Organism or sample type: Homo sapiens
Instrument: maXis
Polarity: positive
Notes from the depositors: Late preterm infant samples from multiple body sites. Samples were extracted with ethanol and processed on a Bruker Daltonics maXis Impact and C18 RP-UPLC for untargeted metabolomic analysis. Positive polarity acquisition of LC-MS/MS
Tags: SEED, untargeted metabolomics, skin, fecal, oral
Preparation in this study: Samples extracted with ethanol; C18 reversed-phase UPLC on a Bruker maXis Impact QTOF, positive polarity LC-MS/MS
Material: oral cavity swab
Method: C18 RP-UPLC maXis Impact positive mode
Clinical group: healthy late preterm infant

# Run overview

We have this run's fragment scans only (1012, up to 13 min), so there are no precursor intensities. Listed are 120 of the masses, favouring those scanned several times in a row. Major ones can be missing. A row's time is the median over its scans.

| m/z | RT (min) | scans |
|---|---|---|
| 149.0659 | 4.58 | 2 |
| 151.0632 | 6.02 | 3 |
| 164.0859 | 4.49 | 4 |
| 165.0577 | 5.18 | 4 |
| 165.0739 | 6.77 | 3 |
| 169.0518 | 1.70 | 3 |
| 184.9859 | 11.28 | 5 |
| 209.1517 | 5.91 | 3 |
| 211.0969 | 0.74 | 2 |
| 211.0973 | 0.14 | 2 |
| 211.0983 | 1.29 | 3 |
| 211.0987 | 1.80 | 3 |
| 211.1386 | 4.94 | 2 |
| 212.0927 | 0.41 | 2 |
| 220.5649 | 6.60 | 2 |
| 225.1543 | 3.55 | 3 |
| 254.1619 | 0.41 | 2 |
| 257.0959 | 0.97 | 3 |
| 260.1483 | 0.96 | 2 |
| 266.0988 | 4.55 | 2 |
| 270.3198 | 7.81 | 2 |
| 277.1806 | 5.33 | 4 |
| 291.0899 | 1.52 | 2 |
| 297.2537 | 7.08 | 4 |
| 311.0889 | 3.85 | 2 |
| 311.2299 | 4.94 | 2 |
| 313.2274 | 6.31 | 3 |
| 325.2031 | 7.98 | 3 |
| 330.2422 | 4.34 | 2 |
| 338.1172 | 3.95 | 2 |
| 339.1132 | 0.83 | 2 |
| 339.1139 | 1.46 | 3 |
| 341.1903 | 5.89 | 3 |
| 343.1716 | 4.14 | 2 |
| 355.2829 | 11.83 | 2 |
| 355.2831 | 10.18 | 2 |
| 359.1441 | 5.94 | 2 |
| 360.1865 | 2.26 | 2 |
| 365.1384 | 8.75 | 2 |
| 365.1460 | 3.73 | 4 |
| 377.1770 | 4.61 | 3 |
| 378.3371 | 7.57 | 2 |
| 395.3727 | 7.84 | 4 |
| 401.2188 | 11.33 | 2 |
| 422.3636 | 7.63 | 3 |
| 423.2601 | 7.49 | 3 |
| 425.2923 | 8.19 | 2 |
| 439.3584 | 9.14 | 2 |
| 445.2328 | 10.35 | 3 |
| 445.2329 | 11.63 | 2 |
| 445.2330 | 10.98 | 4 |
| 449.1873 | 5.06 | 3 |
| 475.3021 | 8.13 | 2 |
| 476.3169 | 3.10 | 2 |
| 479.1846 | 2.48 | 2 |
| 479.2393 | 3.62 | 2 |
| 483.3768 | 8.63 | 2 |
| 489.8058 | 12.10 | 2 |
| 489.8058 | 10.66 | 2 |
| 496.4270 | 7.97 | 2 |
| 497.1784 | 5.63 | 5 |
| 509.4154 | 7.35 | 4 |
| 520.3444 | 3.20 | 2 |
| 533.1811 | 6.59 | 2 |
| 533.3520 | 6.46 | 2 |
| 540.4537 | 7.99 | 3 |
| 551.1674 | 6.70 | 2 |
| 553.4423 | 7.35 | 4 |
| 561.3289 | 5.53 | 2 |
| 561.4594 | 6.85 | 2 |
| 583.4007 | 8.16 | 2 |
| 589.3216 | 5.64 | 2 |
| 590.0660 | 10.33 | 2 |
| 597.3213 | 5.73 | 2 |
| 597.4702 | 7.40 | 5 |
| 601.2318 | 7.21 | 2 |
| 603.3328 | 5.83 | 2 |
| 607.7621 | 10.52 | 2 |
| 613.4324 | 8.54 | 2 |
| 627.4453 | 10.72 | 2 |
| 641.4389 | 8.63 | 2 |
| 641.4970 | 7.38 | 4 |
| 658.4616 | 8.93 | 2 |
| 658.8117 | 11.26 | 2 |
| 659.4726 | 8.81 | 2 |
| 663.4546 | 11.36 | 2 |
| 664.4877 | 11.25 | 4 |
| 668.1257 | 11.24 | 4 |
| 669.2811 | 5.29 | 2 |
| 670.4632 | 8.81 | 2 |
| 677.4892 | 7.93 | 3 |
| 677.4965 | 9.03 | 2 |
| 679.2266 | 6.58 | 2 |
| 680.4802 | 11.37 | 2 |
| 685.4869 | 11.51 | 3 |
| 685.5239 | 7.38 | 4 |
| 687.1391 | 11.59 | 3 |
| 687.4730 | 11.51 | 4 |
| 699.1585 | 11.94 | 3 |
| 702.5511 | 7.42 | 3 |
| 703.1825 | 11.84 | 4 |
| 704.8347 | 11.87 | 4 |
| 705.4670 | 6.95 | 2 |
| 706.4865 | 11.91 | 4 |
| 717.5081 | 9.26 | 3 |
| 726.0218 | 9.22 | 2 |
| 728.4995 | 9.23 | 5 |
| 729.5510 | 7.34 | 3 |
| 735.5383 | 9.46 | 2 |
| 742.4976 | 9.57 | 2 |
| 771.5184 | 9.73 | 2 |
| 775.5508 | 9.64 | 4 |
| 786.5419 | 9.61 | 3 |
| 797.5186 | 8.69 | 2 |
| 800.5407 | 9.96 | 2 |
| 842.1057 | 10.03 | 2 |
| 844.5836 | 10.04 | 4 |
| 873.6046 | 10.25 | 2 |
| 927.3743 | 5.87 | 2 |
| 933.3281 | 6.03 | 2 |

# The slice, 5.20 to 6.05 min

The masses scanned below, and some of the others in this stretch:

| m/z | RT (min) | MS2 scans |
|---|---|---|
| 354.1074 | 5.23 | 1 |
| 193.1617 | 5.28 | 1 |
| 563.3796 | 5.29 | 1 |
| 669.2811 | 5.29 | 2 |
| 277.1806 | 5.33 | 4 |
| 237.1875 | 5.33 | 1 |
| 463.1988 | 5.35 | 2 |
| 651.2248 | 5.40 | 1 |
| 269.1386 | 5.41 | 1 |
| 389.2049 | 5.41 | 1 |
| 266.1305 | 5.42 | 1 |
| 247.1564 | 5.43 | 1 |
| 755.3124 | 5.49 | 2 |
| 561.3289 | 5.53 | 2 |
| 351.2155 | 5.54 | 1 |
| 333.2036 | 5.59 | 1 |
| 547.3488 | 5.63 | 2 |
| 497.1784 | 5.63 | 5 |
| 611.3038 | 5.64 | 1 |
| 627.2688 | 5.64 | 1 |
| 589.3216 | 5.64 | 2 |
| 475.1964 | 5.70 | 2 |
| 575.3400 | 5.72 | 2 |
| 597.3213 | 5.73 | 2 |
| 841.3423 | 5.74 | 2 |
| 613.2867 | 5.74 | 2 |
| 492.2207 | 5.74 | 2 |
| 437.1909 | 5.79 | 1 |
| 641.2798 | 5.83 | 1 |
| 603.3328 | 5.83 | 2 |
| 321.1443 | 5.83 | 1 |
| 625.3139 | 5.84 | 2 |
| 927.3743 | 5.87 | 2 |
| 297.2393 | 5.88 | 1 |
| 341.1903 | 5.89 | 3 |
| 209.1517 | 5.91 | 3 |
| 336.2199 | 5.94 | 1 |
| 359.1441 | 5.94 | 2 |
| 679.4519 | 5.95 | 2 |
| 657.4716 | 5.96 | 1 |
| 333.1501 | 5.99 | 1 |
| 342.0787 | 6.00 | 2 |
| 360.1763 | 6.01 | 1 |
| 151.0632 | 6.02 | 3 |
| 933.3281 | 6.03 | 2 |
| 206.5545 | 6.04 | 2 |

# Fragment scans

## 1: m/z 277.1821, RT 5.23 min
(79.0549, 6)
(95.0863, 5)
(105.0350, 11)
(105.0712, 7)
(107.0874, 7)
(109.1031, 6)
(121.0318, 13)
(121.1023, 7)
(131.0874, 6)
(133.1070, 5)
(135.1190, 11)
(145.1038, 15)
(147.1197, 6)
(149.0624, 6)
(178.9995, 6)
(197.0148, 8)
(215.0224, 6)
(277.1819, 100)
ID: The ion is C17H25O3+. This scan alone may not settle the call.

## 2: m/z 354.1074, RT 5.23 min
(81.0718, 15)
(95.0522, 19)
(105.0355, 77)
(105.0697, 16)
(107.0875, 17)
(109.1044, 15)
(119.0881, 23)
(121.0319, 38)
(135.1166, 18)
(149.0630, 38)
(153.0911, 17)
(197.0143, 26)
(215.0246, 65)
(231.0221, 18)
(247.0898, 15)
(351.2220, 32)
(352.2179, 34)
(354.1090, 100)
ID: Formula candidates: C16H18F2N3O2S+, score 0.86. If right, neutral C16H17F2N3O2S, [M+H]+. Assuming C16H18F2N3O2S+: fragment formulas: 231.0221 C11H7N2O2S+, 197.0143 C8H3F2N2O2+, 153.0911 C9H13O2+, 149.0630 C6H13O2S+, 121.0319 C4H9O2S+, 95.0522 C3H8FO2+, 81.0718 C6H9+. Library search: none.

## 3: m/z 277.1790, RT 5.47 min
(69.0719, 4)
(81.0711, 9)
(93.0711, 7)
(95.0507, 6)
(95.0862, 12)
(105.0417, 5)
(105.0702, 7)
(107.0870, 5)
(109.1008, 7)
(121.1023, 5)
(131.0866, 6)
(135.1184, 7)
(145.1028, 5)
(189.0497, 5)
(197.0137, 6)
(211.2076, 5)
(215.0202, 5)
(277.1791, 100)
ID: Ion formula probably C17H25O3+. Estimated probability 0.57.
Peak formulas, by exact mass:
  69.0719 C5H9+
  81.0711 C6H9+
  93.0711 C7H9+
  95.0507 C6H7O+
  95.0862 C7H11+
  105.0702 C8H9+
  107.0870 C8H11+
  109.1008 C8H13+
  121.1023 C9H13+
  131.0866 C10H11+
  135.1184 C10H15+
  145.1028 C11H13+
  277.1791 precursor

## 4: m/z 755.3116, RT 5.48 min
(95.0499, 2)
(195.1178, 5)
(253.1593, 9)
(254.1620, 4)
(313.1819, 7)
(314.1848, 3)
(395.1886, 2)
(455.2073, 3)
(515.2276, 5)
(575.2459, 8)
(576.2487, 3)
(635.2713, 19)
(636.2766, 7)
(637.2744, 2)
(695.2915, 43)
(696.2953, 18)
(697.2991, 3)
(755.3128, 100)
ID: Ion formula probably C34H52NaO17+. Estimated probability 0.67.
Peak formulas, by exact mass:
  95.0499 C6H7O+
  195.1178 C15H15+
  313.1819 C20H25O3+
  575.2459 C28H40NaO11+
  755.3128 precursor

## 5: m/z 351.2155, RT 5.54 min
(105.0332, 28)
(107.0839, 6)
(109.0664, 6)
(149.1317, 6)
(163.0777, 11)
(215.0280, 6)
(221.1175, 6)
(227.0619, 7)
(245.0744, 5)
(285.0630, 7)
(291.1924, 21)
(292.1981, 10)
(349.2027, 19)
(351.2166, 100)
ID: The ion is C20H31O5+. This scan alone may not settle the call.

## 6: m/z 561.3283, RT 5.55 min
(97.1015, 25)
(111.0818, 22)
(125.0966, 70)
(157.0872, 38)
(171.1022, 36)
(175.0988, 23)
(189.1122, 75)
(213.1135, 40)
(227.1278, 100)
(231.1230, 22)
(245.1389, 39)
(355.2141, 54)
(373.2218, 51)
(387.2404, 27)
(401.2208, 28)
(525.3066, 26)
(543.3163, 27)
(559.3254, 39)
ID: Ion formula probably C28H49O11+.
Peak formulas, by exact mass:
  97.1015 C7H13+
  111.0818 C7H11O+
  125.0966 C8H13O+
  157.0872 C8H13O3+
  171.1022 C9H15O3+
  175.0988 C8H15O4+
  189.1122 C9H17O4+
  213.1135 C11H17O4+
  227.1278 C12H19O4+
  231.1230 C11H19O5+
  245.1389 C12H21O5+
  355.2141 C19H31O6+
  373.2218 C19H33O7+
  387.2404 C20H35O7+
  401.2208 C20H33O8+
  525.3066 C28H45O9+
  543.3163 C28H47O10+

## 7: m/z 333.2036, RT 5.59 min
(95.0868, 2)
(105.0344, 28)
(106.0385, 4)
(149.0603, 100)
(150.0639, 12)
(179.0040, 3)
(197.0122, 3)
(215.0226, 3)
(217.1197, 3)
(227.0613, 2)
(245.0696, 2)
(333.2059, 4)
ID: Ion formula probably C20H29O4+. This scan alone may not settle the call. Estimated probability 0.81.
Peak formulas, by exact mass:
  105.0344 C7H5O+
  149.0603 C9H9O2+
  333.2059 precursor

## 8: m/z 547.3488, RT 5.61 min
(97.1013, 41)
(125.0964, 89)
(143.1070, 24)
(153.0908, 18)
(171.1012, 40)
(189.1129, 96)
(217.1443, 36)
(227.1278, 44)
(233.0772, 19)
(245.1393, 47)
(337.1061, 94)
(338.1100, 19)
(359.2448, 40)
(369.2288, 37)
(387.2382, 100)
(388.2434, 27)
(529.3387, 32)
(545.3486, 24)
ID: Ion C28H51O10+, likely [M+H]+ of C28H50O10; structure open. This scan alone may not settle the call. Estimated probability 0.76.
Peak formulas, by exact mass:
  97.1013 C7H13+
  125.0964 C8H13O+
  143.1070 C8H15O2+
  153.0908 C9H13O2+
  171.1012 C9H15O3+
  189.1129 C9H17O4+
  217.1443 C11H21O4+
  227.1278 C12H19O4+
  245.1393 C12H21O5+
  359.2448 C19H35O6+
  369.2288 C20H33O6+
  387.2382 C20H35O7+
  529.3387 C28H49O9+

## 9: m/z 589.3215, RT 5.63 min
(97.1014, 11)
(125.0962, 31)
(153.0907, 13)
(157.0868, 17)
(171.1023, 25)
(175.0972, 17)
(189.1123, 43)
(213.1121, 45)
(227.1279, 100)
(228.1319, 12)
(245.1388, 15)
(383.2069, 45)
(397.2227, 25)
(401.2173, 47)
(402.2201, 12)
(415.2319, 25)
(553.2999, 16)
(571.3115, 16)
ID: Ion formula probably C29H49O12+.
Peak formulas, by exact mass:
  97.1014 C7H13+
  125.0962 C8H13O+
  153.0907 C9H13O2+
  157.0868 C8H13O3+
  171.1023 C9H15O3+
  175.0972 C8H15O4+
  189.1123 C9H17O4+
  213.1121 C11H17O4+
  227.1279 C12H19O4+
  245.1388 C12H21O5+
  383.2069 C20H31O7+
  397.2227 C21H33O7+
  401.2173 C20H33O8+
  415.2319 C21H35O8+
  553.2999 C29H45O10+
  571.3115 C29H47O11+

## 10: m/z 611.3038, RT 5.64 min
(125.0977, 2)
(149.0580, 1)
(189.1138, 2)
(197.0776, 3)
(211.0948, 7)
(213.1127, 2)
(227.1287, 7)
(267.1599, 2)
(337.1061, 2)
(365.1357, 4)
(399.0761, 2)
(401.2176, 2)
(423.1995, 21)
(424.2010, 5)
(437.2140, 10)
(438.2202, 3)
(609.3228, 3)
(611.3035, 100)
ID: Ion formula probably C29H48NaO12+.
Peak formulas, by exact mass:
  125.0977 C8H13O+
  149.0580 C7H10NaO2+
  189.1138 C9H17O4+
  197.0776 C8H14NaO4+
  213.1127 C11H17O4+
  227.1287 C12H19O4+
  611.3035 precursor

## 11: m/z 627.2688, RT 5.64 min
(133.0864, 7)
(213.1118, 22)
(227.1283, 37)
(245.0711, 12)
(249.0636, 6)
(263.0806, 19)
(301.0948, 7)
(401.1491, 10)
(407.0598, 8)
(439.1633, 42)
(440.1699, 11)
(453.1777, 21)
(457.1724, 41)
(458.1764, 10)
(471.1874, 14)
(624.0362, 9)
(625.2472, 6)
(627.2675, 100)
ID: Ion formula probably C36H39N2O8+. Another ion of the same compound would help confirm this. Estimated probability 0.69.
Peak formulas, by exact mass:
  213.1118 C11H17O4+
  227.1283 C12H19O4+
  245.0711 C16H9N2O+
  263.0806 C16H11N2O2+
  401.1491 C24H21N2O4+
  440.1699 C24H26NO7+
  453.1777 C28H25N2O4+
  457.1724 C27H25N2O5+
  471.1874 C28H27N2O5+
  627.2675 precursor

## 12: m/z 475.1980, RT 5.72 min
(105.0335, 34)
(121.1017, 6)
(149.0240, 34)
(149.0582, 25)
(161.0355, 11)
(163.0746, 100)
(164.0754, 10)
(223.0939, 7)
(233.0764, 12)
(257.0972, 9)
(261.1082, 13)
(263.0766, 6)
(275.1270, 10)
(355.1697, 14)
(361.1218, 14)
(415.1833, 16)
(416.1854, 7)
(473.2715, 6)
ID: Ion C25H31O9+, likely [M+H]+ of C25H30O9; structure open. Estimated probability 0.83. Likely class: Benzene and substituted derivatives. Another ion of the same compound would help confirm this.
Peak formulas, by exact mass:
  105.0335 C7H5O+
  121.1017 C9H13+
  149.0240 C8H5O3+
  149.0582 C9H9O2+
  163.0746 C10H11O2+
  257.0972 C19H13O+
  263.0766 C10H15O8+
  275.1270 C16H19O4+

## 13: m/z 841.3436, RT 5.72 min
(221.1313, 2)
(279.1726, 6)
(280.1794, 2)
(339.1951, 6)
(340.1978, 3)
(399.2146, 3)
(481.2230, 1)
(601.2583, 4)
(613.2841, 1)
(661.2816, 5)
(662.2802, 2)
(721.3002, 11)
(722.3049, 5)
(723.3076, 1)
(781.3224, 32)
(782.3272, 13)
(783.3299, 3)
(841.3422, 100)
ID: Losses from the precursor: C2H4O2 to 781.3224, C6H12O6 to 661.2816. No confident formula. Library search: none.

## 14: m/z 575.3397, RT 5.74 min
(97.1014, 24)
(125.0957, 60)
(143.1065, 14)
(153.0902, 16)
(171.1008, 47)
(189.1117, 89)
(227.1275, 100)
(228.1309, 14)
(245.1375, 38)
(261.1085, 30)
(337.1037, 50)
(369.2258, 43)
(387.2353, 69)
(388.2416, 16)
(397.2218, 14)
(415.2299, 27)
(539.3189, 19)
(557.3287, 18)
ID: Ion formula probably C29H51O11+.
Peak formulas, by exact mass:
  97.1014 C7H13+
  125.0957 C8H13O+
  143.1065 C8H15O2+
  153.0902 C9H13O2+
  171.1008 C9H15O3+
  189.1117 C9H17O4+
  227.1275 C12H19O4+
  245.1375 C12H21O5+
  369.2258 C20H33O6+
  387.2353 C20H35O7+
  397.2218 C21H33O7+
  415.2299 C21H35O8+
  539.3189 C29H47O9+
  557.3287 C29H49O10+

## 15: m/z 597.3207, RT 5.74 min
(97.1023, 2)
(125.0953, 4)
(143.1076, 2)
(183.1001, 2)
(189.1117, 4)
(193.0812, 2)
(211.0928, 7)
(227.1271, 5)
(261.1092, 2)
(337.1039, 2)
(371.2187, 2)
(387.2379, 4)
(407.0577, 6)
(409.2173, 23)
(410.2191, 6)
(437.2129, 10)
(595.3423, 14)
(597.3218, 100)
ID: Ion formula probably C29H50NaO11+.
Peak formulas, by exact mass:
  97.1023 C7H13+
  143.1076 C8H15O2+
  189.1117 C9H17O4+
  211.0928 C9H16NaO4+
  261.1092 C13H18NaO4+
  371.2187 C21H32NaO4+
  409.2173 C20H34NaO7+
  437.2129 C21H34NaO8+
  597.3218 precursor

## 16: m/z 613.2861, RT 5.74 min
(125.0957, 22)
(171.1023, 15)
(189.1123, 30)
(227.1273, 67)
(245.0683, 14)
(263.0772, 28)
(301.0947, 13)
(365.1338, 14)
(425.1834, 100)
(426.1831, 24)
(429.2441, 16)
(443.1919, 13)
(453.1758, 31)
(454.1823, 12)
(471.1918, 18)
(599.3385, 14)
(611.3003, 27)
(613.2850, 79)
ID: Formula candidates: C30H45O13+, score 0.31. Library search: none.

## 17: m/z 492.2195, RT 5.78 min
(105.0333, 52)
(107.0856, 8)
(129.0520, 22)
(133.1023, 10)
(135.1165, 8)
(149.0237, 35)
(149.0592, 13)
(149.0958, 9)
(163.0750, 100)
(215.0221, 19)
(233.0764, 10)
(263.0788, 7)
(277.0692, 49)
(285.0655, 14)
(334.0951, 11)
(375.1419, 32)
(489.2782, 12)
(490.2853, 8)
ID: Appears at about the same time as scan 12, and the two masses fit one molecule, C25H30O9, as [M+H]+ there and [M+NH4]+ here. That would make the ion C25H34NO9+.
Peak formulas, by exact mass:
  105.0333 C7H5O+
  107.0856 C8H11+
  133.1023 C10H13+
  135.1165 C10H15+
  149.0237 C8H5O3+
  149.0592 C9H9O2+
  149.0958 C10H13O+
  163.0750 C10H11O2+
  277.0692 C14H13O6+
  334.0951 C16H16NO7+
  375.1419 C20H23O7+

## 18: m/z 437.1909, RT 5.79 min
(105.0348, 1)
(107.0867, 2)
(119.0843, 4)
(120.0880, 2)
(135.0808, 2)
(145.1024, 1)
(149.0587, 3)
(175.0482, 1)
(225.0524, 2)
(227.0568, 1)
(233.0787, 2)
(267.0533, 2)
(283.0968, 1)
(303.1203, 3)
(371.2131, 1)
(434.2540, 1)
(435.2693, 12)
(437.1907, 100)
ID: Ion formula probably C24H30NaO6+. This scan alone may not settle the call. Estimated probability 0.67.
Peak formulas, by exact mass:
  105.0348 C7H5O+
  107.0867 C8H11+
  135.0808 C9H11O+
  145.1024 C11H13+
  227.0568 C10H11O6+
  437.1907 precursor
Structure candidates for C24H30O6 [M+Na]+, most likely first:
  0.21 Eplerenone, COC(=O)C1CC2=CC(=O)CCC2(C)C23OC2CC2(C)C(CCC24CCC(=O)O4)C13
  0.05 Dimethyldibenzylidene sorbitol, Cc1ccc(C2OC3COC(c4ccc(C)c(C)c4)OC3C(C(O)CO)O2)cc1C
  0.03 CCc1ccc(C2OC3COC(c4ccc(CC)cc4)OC3C(C(O)CO)O2)cc1
  0.71 none of these

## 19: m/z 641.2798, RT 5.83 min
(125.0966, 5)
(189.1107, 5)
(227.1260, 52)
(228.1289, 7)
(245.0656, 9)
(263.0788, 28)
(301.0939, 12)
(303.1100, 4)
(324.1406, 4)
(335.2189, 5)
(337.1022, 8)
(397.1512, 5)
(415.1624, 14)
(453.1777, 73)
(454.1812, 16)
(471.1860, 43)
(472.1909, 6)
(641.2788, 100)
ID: Formula candidates: C31H45O14+, score 0.81. If right, neutral C31H44O14, [M+H]+. Assuming C31H45O14+: peaks explained: 471.1860 C22H31O11+, 453.1777 C22H29O10+, 415.1624 C19H27O10+, 397.1512 C19H25O9+, 335.2189 C20H31O4+, 303.1100 C13H19O8+, 301.0939 C13H17O8+, 263.0788 C10H15O8+, 245.0656 C10H13O7+, 227.1260 C12H19O4+, 189.1107 C9H17O4+, 125.0966 C8H13O+. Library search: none.

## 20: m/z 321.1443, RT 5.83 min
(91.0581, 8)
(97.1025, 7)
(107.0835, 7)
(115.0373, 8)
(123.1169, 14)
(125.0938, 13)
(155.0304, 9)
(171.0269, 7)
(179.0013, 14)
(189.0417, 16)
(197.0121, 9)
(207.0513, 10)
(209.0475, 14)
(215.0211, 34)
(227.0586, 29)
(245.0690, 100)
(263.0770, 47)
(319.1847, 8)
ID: Low-mass fragments fit 97.1025 C7H13+. No confident formula. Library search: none.

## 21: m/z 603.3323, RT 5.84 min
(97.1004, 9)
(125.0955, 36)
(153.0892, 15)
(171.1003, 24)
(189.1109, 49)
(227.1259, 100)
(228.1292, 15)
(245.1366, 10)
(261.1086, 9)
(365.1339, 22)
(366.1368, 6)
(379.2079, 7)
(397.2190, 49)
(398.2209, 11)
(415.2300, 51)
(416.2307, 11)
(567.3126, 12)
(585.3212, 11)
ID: Ion formula probably C30H51O12+. Another ion of the same compound would help confirm this. Estimated probability 0.89.
Peak formulas, by exact mass:
  97.1004 C7H13+
  125.0955 C8H13O+
  171.1003 C9H15O3+
  189.1109 C9H17O4+
  227.1259 C12H19O4+
  245.1366 C12H21O5+
  379.2079 C21H31O6+
  397.2190 C21H33O7+
  415.2300 C21H35O8+
  567.3126 C30H47O10+
  585.3212 C30H49O11+

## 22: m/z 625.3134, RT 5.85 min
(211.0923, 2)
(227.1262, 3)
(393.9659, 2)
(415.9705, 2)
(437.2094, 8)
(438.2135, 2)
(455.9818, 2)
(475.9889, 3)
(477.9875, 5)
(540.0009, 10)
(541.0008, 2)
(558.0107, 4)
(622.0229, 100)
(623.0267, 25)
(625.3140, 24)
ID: Ion formula probably C30H50NaO12+. This scan alone may not settle the call. Some main peaks are unassigned, so the spectrum may be mixed.

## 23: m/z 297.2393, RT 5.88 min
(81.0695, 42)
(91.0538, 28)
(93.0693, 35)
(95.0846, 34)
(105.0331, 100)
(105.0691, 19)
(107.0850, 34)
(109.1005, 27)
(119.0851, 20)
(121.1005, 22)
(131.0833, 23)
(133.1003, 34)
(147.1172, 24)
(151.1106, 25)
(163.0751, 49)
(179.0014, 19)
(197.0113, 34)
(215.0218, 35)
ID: The ion is C18H33O3+. This scan alone may not settle the call. Estimated probability 0.92.
Peak formulas, by exact mass:
  81.0695 C6H9+
  91.0538 C7H7+
  93.0693 C7H9+
  95.0846 C7H11+
  105.0331 C7H5O+
  105.0691 C8H9+
  107.0850 C8H11+
  109.1005 C8H13+
  119.0851 C9H11+
  121.1005 C9H13+
  133.1003 C10H13+
  147.1172 C11H15+
  151.1106 C10H15O+

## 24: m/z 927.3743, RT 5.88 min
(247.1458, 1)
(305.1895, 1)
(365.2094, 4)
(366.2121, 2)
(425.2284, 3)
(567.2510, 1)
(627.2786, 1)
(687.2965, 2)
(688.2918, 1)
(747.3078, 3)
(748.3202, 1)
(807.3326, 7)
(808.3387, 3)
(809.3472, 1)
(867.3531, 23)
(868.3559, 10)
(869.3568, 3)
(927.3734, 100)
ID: Losses from the precursor: C2H4O2 to 867.3531, C6H12O6 to 747.3078. No confident formula. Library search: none.

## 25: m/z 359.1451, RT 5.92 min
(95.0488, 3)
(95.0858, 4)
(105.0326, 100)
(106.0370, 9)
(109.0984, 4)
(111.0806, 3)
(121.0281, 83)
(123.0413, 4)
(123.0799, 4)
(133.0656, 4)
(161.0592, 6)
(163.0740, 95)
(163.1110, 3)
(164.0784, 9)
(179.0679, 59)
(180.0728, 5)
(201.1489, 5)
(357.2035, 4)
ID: Ion C20H23O6+, likely [M+H]+ of C20H22O6; structure open. This scan alone may not settle the call. Estimated probability 0.84.
Peak formulas, by exact mass:
  105.0326 C7H5O+
  121.0281 C7H5O2+
  133.0656 C9H9O+
  161.0592 C10H9O2+
  163.0740 C10H11O2+

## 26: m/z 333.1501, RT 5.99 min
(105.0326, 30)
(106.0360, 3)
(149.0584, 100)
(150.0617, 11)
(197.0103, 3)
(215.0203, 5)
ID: [M+NH4]+ of C18H18O5; best candidate, uncertain: Diethylene glycol dibenzoate, O=C(OCCOCCOC(=O)c1ccccc1)c1ccccc1. The selected precursor is its M+1 isotope peak. Estimated probability 0.54.

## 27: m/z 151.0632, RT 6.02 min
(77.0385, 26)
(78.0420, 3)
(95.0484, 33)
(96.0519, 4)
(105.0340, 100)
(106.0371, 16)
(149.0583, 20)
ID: Ion C6H7N4O+, likely [M+H]+ of C6H6N4O; structure open. This scan alone may not settle the call. Estimated probability 0.77.

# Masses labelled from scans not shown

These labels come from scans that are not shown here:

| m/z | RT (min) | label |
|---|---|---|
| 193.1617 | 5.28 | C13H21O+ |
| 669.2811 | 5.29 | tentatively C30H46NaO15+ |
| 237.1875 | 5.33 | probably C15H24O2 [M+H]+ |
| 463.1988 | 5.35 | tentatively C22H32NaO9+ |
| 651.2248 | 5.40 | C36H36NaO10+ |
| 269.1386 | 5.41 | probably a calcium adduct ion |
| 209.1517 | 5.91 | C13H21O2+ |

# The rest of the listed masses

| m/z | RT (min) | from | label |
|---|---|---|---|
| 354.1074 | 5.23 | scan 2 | unassigned |
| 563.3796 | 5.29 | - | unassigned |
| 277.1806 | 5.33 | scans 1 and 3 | probably C17H25O3+ |
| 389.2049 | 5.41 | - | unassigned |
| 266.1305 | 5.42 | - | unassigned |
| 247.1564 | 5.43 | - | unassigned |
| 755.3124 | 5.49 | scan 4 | tentatively C34H52NaO17+ |
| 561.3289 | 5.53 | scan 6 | tentatively C28H49O11+ |
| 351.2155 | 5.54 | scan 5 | probably C20H31O5+ |
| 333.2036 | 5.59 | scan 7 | tentatively C20H29O4+ |
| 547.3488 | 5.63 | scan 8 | probably C28H50O10 [M+H]+ |
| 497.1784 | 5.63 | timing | probably [M+Na]+ of the molecule that gives 475.1964 (C25H30O9) |
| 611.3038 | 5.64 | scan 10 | tentatively C29H48NaO12+ |
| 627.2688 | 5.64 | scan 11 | tentatively C36H39N2O8+ |
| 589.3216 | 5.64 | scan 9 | tentatively C29H49O12+ |
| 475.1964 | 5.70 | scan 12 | probably C25H30O9 [M+H]+ |
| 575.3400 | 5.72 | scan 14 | tentatively C29H51O11+ |
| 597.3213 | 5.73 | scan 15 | tentatively C29H50NaO11+ |
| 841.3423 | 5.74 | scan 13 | unassigned |
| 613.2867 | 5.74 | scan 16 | unassigned |
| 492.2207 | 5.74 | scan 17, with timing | probably [M+NH4]+ of the molecule that gives 475.1964 (C25H30O9) |
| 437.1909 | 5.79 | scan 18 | tentatively C24H30NaO6+ |
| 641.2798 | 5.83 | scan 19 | unassigned |
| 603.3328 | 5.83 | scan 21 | tentatively C30H51O12+ |
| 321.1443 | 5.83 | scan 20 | unassigned |
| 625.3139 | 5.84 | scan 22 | tentatively C30H50NaO12+ (the spectrum may be mixed) |
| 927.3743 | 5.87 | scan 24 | unassigned |
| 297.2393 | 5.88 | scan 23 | probably C18H33O3+ |
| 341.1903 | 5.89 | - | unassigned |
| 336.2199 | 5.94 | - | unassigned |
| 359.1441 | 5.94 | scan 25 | probably C20H22O6 [M+H]+ |
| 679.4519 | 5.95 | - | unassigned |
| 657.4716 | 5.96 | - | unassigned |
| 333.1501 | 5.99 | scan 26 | perhaps an isotope peak of C18H22NO5+ |
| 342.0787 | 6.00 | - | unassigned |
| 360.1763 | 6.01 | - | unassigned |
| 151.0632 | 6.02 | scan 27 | probably C6H6N4O [M+H]+ |
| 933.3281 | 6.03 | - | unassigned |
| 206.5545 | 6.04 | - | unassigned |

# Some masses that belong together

- At 5.70 min, 3 masses probably come from one molecule, C25H30O9: 475.1964 [M+H]+, 497.1784 [M+Na]+ and 492.2207 [M+NH4]+.